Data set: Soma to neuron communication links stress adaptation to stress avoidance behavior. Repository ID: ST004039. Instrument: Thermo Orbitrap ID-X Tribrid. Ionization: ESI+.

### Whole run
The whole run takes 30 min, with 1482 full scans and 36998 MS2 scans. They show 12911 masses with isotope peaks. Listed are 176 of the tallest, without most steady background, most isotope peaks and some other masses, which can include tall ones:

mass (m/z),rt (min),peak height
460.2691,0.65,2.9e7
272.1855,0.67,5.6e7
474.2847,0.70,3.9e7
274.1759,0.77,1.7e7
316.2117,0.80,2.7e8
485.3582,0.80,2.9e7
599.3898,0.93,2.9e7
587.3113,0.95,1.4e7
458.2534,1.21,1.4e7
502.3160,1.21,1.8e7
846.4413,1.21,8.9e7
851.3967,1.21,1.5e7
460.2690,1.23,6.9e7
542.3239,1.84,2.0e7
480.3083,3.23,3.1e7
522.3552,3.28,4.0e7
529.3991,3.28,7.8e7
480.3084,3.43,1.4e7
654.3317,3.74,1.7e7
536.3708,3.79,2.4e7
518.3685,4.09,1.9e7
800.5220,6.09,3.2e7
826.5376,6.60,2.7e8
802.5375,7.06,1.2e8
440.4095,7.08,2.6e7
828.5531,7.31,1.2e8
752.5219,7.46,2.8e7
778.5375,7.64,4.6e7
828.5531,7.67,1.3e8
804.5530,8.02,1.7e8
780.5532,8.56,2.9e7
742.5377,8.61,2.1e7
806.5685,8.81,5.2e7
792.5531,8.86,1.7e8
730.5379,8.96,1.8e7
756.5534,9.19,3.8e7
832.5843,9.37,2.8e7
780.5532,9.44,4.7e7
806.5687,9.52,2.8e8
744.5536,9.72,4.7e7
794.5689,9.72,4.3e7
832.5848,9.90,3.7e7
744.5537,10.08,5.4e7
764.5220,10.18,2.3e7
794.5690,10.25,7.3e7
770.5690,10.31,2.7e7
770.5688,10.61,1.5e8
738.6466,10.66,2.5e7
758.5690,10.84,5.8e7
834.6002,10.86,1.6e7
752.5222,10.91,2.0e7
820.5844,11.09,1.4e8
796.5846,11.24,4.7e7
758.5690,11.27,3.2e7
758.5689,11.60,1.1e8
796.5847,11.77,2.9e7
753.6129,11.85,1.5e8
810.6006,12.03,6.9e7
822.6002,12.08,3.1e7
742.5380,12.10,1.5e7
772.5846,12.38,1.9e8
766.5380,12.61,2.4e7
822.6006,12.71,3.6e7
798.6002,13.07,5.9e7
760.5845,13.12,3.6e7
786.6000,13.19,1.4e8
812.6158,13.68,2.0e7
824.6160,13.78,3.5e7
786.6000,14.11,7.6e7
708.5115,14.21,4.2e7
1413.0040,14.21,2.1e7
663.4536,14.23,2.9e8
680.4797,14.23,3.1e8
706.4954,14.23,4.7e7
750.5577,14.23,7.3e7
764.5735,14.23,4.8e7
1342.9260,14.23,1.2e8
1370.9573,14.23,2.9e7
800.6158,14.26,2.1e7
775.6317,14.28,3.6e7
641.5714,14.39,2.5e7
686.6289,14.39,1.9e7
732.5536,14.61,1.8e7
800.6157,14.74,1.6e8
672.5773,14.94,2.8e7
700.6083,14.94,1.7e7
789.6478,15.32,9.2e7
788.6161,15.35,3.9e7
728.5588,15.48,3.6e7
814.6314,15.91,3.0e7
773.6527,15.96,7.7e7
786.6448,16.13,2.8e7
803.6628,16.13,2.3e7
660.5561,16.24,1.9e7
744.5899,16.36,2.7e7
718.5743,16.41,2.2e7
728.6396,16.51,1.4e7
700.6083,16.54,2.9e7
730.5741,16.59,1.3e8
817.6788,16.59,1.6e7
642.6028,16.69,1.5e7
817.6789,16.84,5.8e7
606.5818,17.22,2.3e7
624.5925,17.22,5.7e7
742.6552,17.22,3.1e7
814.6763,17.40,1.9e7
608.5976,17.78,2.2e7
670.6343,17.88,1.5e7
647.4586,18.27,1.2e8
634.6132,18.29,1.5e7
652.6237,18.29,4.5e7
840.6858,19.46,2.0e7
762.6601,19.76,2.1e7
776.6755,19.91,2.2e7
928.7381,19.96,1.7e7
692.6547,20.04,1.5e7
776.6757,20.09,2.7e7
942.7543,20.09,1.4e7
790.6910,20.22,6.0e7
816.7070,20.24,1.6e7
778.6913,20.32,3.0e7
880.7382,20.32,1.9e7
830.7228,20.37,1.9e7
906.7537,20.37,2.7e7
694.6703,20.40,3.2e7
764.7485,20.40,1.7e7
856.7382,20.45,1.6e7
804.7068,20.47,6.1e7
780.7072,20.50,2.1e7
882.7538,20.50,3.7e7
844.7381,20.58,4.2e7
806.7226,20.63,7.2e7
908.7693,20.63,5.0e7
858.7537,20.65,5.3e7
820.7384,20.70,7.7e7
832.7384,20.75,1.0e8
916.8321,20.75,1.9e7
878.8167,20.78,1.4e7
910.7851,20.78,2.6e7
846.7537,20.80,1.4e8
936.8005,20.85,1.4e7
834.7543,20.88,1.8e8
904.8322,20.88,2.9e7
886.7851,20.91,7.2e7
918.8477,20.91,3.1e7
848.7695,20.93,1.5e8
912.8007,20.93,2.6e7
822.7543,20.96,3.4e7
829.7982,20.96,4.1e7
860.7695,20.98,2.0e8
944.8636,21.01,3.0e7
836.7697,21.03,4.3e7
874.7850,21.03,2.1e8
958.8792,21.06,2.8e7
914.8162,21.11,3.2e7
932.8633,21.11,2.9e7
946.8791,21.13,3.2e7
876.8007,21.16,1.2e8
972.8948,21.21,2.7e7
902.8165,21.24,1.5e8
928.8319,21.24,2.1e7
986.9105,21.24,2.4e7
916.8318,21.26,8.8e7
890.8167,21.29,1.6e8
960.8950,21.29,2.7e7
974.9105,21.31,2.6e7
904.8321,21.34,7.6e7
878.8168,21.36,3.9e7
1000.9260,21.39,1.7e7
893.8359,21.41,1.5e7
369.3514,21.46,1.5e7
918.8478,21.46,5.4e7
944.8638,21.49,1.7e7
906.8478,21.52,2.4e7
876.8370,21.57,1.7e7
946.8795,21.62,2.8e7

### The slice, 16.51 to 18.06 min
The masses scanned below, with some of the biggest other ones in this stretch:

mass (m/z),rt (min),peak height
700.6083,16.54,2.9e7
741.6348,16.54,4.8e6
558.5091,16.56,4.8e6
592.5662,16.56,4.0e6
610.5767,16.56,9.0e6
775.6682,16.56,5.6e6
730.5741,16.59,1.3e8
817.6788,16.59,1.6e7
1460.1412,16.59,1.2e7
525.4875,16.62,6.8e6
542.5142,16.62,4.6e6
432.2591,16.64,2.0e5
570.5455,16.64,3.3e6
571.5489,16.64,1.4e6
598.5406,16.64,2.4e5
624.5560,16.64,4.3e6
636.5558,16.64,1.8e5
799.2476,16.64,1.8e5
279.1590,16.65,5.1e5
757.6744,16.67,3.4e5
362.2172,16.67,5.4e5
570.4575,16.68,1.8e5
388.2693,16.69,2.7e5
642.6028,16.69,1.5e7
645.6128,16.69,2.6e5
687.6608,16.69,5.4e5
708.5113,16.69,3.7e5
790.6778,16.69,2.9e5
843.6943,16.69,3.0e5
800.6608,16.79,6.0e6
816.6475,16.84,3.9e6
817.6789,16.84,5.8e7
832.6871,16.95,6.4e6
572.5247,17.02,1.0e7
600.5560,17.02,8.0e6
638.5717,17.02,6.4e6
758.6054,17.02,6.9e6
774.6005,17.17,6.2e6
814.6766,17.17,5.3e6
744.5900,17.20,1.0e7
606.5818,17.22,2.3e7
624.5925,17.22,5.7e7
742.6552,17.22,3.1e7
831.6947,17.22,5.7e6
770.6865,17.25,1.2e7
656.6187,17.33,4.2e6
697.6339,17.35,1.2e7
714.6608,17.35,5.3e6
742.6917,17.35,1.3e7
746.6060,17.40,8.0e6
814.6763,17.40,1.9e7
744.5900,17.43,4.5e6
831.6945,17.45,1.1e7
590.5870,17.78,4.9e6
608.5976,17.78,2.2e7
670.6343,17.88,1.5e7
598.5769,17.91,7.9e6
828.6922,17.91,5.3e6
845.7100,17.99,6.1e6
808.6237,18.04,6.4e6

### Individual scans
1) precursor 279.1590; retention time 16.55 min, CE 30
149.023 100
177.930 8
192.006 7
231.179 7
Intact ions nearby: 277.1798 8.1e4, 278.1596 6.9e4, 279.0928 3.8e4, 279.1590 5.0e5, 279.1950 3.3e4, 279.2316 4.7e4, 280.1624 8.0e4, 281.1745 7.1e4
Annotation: Ion formula C16H23O4+; adduct and structure open. Confidence 1.00. Likely class: Benzene and substituted derivatives.
Annotated peaks: 149.023 C8H5O3+
Ranked candidates for C16H22O4 [M+H]+: Dibutyl phthalate, CCCCOC(=O)c1ccccc1C(=O)OCCCC: 26%; Octyl hydrogen phthalate, CCCCCCCCOC(=O)c1ccccc1C(=O)O: 4%; Diisobutyl phthalate, CC(C)COC(=O)c1ccccc1C(=O)OCC(C)C: 4%; not listed: 66%

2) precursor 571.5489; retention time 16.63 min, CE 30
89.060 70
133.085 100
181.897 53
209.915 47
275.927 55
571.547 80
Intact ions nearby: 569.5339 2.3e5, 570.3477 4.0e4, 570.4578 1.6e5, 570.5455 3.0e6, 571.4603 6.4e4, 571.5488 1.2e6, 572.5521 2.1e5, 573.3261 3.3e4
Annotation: Best ion formula, uncertain: C35H72NO4+. The selected precursor is its M+1 isotope peak. Confidence 0.77.

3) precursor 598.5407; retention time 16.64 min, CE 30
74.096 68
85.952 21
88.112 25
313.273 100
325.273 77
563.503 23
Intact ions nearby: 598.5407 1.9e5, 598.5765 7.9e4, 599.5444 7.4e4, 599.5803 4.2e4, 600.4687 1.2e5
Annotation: Ion formula C36H72NO5+; adduct and structure open. Confidence 1.00. Likely class: Glycerolipids.
Annotated peaks: 563.503 C36H67O4+; 325.273 C20H37O3+; 313.273 C19H37O3+

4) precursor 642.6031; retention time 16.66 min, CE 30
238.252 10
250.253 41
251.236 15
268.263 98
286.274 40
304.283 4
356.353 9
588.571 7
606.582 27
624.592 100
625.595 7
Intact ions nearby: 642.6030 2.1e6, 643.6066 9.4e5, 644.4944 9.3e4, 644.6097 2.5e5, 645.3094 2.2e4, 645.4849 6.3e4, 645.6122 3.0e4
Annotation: Lipid Cer 39:0;O4 (C39H79NO5, [M+H]+); chains and positions are not fixed. Confidence 0.99.
Annotated peaks: 624.592 C39H78NO4+; 606.582 C39H76NO3+; 588.571 C39H74NO2+; 356.353 C22H46NO2+; 304.283 C17H38NO3+; 286.274 C17H36NO2+; 268.263 C17H34NO+; 251.236 C17H31O+; 250.253 C17H32N+; 238.252 C16H32N+

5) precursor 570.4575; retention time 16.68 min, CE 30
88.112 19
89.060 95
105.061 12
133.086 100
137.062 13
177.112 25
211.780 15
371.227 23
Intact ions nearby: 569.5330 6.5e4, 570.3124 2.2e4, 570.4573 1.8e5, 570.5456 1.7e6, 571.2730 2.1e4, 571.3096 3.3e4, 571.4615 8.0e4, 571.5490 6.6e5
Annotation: Likely formula C29H60O9 ([M+NH4]+, ion C29H64NO9+). Confidence 0.93. Likely class: Organooxygen compounds.
Annotated peaks: 371.227 C16H35O9+; 177.112 C8H17O4+; 133.086 C6H13O3+; 89.060 C4H9O2+
Ranked candidates for C29H60O9 [M+NH4]+: CCCCCCCCCCCC(C)OCCOCCOCCOCCOCCOCCOCCOCCO: 26%; CCCCCCCCCCCCCOCCOCCOCCOCCOCCOCCOCCOCCO: 14%; CCCCCCCCCCC(CC)OCCOCCOCCOCCOCCOCCOCCOCCO (in silico): 4%; CCCCCCC(CCCCCC)OCCOCCOCCOCCOCCOCCOCCOCCO (in silico): 3%; not listed: 53%

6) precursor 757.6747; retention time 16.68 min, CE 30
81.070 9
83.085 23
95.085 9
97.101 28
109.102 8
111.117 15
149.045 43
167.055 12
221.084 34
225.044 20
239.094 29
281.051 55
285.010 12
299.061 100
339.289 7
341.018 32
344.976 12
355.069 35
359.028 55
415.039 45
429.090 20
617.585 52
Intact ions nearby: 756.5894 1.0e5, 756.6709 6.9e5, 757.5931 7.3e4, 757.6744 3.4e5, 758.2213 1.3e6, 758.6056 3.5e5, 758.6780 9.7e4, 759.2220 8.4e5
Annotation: Low-mass fragments fit 111.117 C8H15+, 97.101 C7H13+, 95.085 C7H11+, 83.085 C6H11+, 81.070 C6H9+. No confident formula. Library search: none. The spectrum may be mixed.

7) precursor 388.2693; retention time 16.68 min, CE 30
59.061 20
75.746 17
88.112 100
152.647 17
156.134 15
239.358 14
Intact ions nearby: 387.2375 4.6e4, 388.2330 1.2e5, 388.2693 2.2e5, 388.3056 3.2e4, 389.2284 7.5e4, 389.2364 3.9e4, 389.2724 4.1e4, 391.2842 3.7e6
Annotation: Best ion formula, uncertain: C20H38NO6+. This ion alone may not settle the call. Confidence 0.70.
Annotated peaks: 88.112 C5H14N+

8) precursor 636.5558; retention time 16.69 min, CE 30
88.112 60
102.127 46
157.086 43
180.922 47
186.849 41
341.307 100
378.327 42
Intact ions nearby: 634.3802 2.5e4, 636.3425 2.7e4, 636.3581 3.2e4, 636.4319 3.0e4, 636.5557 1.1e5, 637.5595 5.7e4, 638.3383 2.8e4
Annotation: Best ion formula, uncertain: C39H74NO5+. Confidence 0.69.
Annotated peaks: 341.307 C24H39N+•; 157.086 C8H13O3+

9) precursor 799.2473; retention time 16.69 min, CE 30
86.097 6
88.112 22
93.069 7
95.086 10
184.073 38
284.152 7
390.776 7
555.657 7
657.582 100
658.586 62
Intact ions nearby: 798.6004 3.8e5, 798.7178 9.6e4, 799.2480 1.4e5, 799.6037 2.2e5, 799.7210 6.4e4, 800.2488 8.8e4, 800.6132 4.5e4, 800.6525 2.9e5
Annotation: Low-mass fragments fit 95.086 C7H11+, 93.069 C7H9+, 88.112 C5H14N+, 86.097 C5H12N+. No confident formula. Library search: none. The spectrum may be mixed.

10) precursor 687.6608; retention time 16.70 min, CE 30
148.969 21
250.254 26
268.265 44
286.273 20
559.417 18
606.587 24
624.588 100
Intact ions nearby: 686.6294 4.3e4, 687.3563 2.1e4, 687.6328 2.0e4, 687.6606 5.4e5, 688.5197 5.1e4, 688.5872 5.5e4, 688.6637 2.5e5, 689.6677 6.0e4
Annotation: Best ion formula, uncertain: C41H87N2O5+.

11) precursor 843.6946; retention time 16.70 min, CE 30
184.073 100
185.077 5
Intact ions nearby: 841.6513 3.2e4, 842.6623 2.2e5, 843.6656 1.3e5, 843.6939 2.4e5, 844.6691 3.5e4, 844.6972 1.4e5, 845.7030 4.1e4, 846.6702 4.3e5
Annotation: A weak lead: PC O-40:3, C48H92NO7P, [M+NH4]+. Confidence 0.65.
Annotated peaks: 184.073 C5H15NO4P+

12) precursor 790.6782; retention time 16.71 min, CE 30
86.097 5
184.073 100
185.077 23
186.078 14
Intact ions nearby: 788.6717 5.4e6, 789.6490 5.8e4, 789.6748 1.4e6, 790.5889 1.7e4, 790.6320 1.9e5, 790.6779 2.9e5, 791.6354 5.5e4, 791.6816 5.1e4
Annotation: Best ion formula, uncertain: C44H93N3O6P+. This ion alone may not settle the call. Confidence 0.78.
Annotated peaks: 184.073 C5H15NO4P+; 86.097 C5H12N+

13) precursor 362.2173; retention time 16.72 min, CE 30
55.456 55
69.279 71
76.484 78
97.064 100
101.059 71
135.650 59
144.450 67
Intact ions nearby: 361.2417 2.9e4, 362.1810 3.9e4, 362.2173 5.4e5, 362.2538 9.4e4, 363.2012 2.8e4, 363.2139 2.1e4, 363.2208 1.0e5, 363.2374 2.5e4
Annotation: Best ion formula, uncertain: C17H32NO7+. This scan alone may not settle the call. Some main peaks are unassigned, so the spectrum may be mixed.

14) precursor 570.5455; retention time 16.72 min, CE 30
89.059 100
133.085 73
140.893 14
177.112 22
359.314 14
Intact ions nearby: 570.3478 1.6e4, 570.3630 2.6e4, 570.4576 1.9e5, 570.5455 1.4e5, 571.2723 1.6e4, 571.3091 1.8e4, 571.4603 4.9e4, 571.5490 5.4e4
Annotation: Best ion formula, uncertain: C35H72NO4+. This scan alone may not settle the call. Confidence 0.77. The spectrum may be mixed.

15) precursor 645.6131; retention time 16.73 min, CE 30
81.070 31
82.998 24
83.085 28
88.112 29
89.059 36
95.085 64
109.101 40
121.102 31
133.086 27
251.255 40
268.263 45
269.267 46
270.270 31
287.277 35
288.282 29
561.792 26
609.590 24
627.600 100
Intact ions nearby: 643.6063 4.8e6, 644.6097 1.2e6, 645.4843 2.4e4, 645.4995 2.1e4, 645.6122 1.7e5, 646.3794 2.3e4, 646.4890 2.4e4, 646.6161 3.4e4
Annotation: Low-mass fragments fit 133.086 C6H13O3+, 109.101 C8H13+, 95.085 C7H11+, 89.059 C4H9O2+, 88.112 C5H14N+, 83.085 C6H11+, 81.070 C6H9+. Often a marker: 133.086 (polyethylene glycol unit), 89.059 (polyethylene glycol unit); isomers are possible. No confident formula. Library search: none.

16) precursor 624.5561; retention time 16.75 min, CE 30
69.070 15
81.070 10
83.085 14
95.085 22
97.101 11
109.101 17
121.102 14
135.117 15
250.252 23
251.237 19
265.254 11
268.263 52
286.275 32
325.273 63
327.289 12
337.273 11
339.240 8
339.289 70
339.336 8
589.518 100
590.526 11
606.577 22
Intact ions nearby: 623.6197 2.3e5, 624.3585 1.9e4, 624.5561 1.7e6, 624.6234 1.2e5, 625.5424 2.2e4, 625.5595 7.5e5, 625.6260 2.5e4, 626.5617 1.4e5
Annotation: Ion formula C38H74NO5+; adduct and structure open. Confidence 1.00. Likely class: Glycerolipids.
Annotated peaks: 590.526 C38H70O4+•; 589.518 C38H69O4+; 339.289 C21H39O3+; 337.273 C21H37O3+; 327.289 C20H39O3+; 325.273 C20H37O3+; 286.275 C17H36NO2+; 268.263 C17H34NO+; 251.237 C17H31O+; 250.252 C17H32N+; 135.117 C10H15+; 121.102 C9H13+; 109.101 C8H13+; 97.101 C7H13+; 95.085 C7H11+; 83.085 C6H11+; 81.070 C6H9+; 69.070 C5H9+

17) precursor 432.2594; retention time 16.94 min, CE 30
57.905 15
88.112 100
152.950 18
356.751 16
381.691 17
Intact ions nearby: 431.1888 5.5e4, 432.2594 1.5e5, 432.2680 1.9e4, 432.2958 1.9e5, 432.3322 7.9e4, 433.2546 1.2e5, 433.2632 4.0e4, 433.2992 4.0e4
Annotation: Low-mass fragments fit 88.112 C5H14N+. No confident formula. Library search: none. The spectrum may be mixed.

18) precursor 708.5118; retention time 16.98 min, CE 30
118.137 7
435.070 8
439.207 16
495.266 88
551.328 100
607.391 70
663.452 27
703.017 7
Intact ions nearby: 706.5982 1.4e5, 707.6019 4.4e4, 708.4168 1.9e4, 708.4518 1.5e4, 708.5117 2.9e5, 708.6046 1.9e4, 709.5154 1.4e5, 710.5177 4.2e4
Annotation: Losses from the precursor: C2H7N to 663.452. Ranked ion formulas (unconfirmed): C44H71NO4P+ 0.31. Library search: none.

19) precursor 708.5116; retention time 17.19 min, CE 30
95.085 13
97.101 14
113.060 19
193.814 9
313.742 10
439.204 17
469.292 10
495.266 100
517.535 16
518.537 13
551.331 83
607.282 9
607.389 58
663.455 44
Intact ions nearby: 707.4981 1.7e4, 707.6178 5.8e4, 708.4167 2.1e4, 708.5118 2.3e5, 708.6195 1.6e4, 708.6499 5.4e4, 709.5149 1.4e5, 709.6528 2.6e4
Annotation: Low-mass fragments fit 113.060 C6H9O2+, 97.101 C7H13+, 95.085 C7H11+. No confident formula. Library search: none.

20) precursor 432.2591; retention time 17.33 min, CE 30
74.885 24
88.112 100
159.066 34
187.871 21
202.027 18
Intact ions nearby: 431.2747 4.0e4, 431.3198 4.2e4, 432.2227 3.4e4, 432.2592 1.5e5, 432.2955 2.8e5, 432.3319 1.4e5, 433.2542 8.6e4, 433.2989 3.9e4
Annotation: Low-mass fragments fit 159.066 C8H7N4+, 88.112 C5H14N+. No confident formula. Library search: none. The spectrum may be mixed.

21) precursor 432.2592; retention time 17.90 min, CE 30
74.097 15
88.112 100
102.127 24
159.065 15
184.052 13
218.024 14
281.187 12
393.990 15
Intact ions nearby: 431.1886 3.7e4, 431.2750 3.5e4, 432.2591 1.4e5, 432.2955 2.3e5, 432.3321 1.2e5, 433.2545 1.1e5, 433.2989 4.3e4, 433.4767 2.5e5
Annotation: Low-mass fragments fit 159.065 C7H11O4+, 102.127 C6H16N+, 88.112 C5H14N+, 74.097 C4H12N+. No confident formula. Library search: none. The spectrum may be mixed.

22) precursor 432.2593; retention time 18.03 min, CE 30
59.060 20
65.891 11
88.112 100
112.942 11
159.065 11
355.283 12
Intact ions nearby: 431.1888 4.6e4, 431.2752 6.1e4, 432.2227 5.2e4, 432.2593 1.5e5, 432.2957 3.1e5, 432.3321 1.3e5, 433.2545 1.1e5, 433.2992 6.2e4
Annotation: Low-mass fragments fit 159.065 C7H11O4+, 88.112 C5H14N+, 59.060 C2H7N2+. No confident formula. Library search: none. The spectrum may be mixed.

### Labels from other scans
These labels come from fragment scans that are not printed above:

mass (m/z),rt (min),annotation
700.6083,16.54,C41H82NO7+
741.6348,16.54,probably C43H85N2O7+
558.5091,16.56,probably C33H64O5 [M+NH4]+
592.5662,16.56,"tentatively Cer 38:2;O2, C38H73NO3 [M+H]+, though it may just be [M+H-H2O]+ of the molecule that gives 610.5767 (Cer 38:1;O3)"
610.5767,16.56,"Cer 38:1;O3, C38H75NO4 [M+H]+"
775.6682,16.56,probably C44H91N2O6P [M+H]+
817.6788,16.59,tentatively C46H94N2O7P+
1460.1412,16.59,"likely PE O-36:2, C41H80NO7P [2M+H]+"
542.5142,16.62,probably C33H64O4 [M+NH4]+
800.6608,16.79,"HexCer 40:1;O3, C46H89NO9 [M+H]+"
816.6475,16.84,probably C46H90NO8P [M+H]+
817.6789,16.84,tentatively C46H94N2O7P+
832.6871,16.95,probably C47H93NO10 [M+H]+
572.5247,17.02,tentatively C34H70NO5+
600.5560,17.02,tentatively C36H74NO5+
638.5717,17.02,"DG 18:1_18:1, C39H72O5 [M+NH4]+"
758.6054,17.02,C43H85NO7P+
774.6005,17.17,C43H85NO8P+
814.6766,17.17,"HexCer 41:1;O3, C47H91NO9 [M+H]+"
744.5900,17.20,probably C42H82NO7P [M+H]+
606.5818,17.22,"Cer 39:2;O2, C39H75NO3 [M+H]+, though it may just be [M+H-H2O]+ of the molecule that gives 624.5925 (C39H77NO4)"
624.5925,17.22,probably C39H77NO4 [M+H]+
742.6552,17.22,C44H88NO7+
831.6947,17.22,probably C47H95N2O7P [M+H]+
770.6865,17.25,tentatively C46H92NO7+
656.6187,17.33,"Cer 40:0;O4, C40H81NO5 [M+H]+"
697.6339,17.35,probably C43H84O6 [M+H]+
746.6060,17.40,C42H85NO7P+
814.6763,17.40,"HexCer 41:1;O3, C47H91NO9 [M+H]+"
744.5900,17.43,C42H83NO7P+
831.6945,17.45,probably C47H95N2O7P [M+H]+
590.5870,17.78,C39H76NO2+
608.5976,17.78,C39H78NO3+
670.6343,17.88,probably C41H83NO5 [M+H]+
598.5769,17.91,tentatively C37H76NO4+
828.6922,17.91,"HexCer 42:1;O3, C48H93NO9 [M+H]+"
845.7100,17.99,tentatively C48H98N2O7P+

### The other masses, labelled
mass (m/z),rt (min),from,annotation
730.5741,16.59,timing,probably [M+H]+ of the molecule that gives 1460.1412 (likely PE O-36:2)
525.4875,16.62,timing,probably [M+H]+ of the molecule that gives 542.5142 (C33H64O4)
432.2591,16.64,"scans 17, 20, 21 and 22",unlabelled
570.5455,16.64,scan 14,tentatively C35H72NO4+ (the spectrum may be mixed)
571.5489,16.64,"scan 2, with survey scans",probably an isotope peak of 570.5455
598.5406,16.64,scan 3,C36H72NO5+
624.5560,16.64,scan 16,C38H74NO5+
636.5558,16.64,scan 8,tentatively C39H74NO5+
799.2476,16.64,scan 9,unlabelled
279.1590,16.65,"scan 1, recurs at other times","C16H23O4+ (perhaps background, or a peak's tail)"
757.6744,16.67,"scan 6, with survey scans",probably an isotope peak of 756.6709
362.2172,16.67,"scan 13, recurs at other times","tentatively C17H32NO7+ (the spectrum may be mixed) (perhaps background, or a peak's tail)"
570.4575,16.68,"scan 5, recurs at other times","probably C29H60O9 [M+NH4]+ (perhaps background, or a peak's tail)"
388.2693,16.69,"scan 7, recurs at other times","tentatively C20H38NO6+ (perhaps background, or a peak's tail)"
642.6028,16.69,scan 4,"Cer 39:0;O4, C39H79NO5 [M+H]+"
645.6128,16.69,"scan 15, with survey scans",probably an isotope peak of 642.6028
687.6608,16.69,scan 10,tentatively C41H87N2O5+
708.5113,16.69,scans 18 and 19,unlabelled
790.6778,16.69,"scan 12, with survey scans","probably an isotope peak of 787.6682, and not the ion that its scan alone suggests"
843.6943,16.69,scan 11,"tentatively PC O-40:3, C48H92NO7P [M+NH4]+"
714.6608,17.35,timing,probably [M+NH4]+ of the molecule that gives 697.6339 (C43H84O6)
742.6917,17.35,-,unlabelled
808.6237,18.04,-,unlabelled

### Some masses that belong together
- At 16.59 min, 2 masses probably come from one molecule, likely PE O-36:2 (C41H80NO7P): 1460.1412 [2M+H]+ and 730.5741 [M+H]+.
- At 16.62 min, 2 masses probably come from one molecule, C33H64O4: 542.5142 [M+NH4]+ and 525.4875 [M+H]+.
- At 17.35 min, 2 masses probably come from one molecule, C43H84O6: 697.6339 [M+H]+ and 714.6608 [M+NH4]+.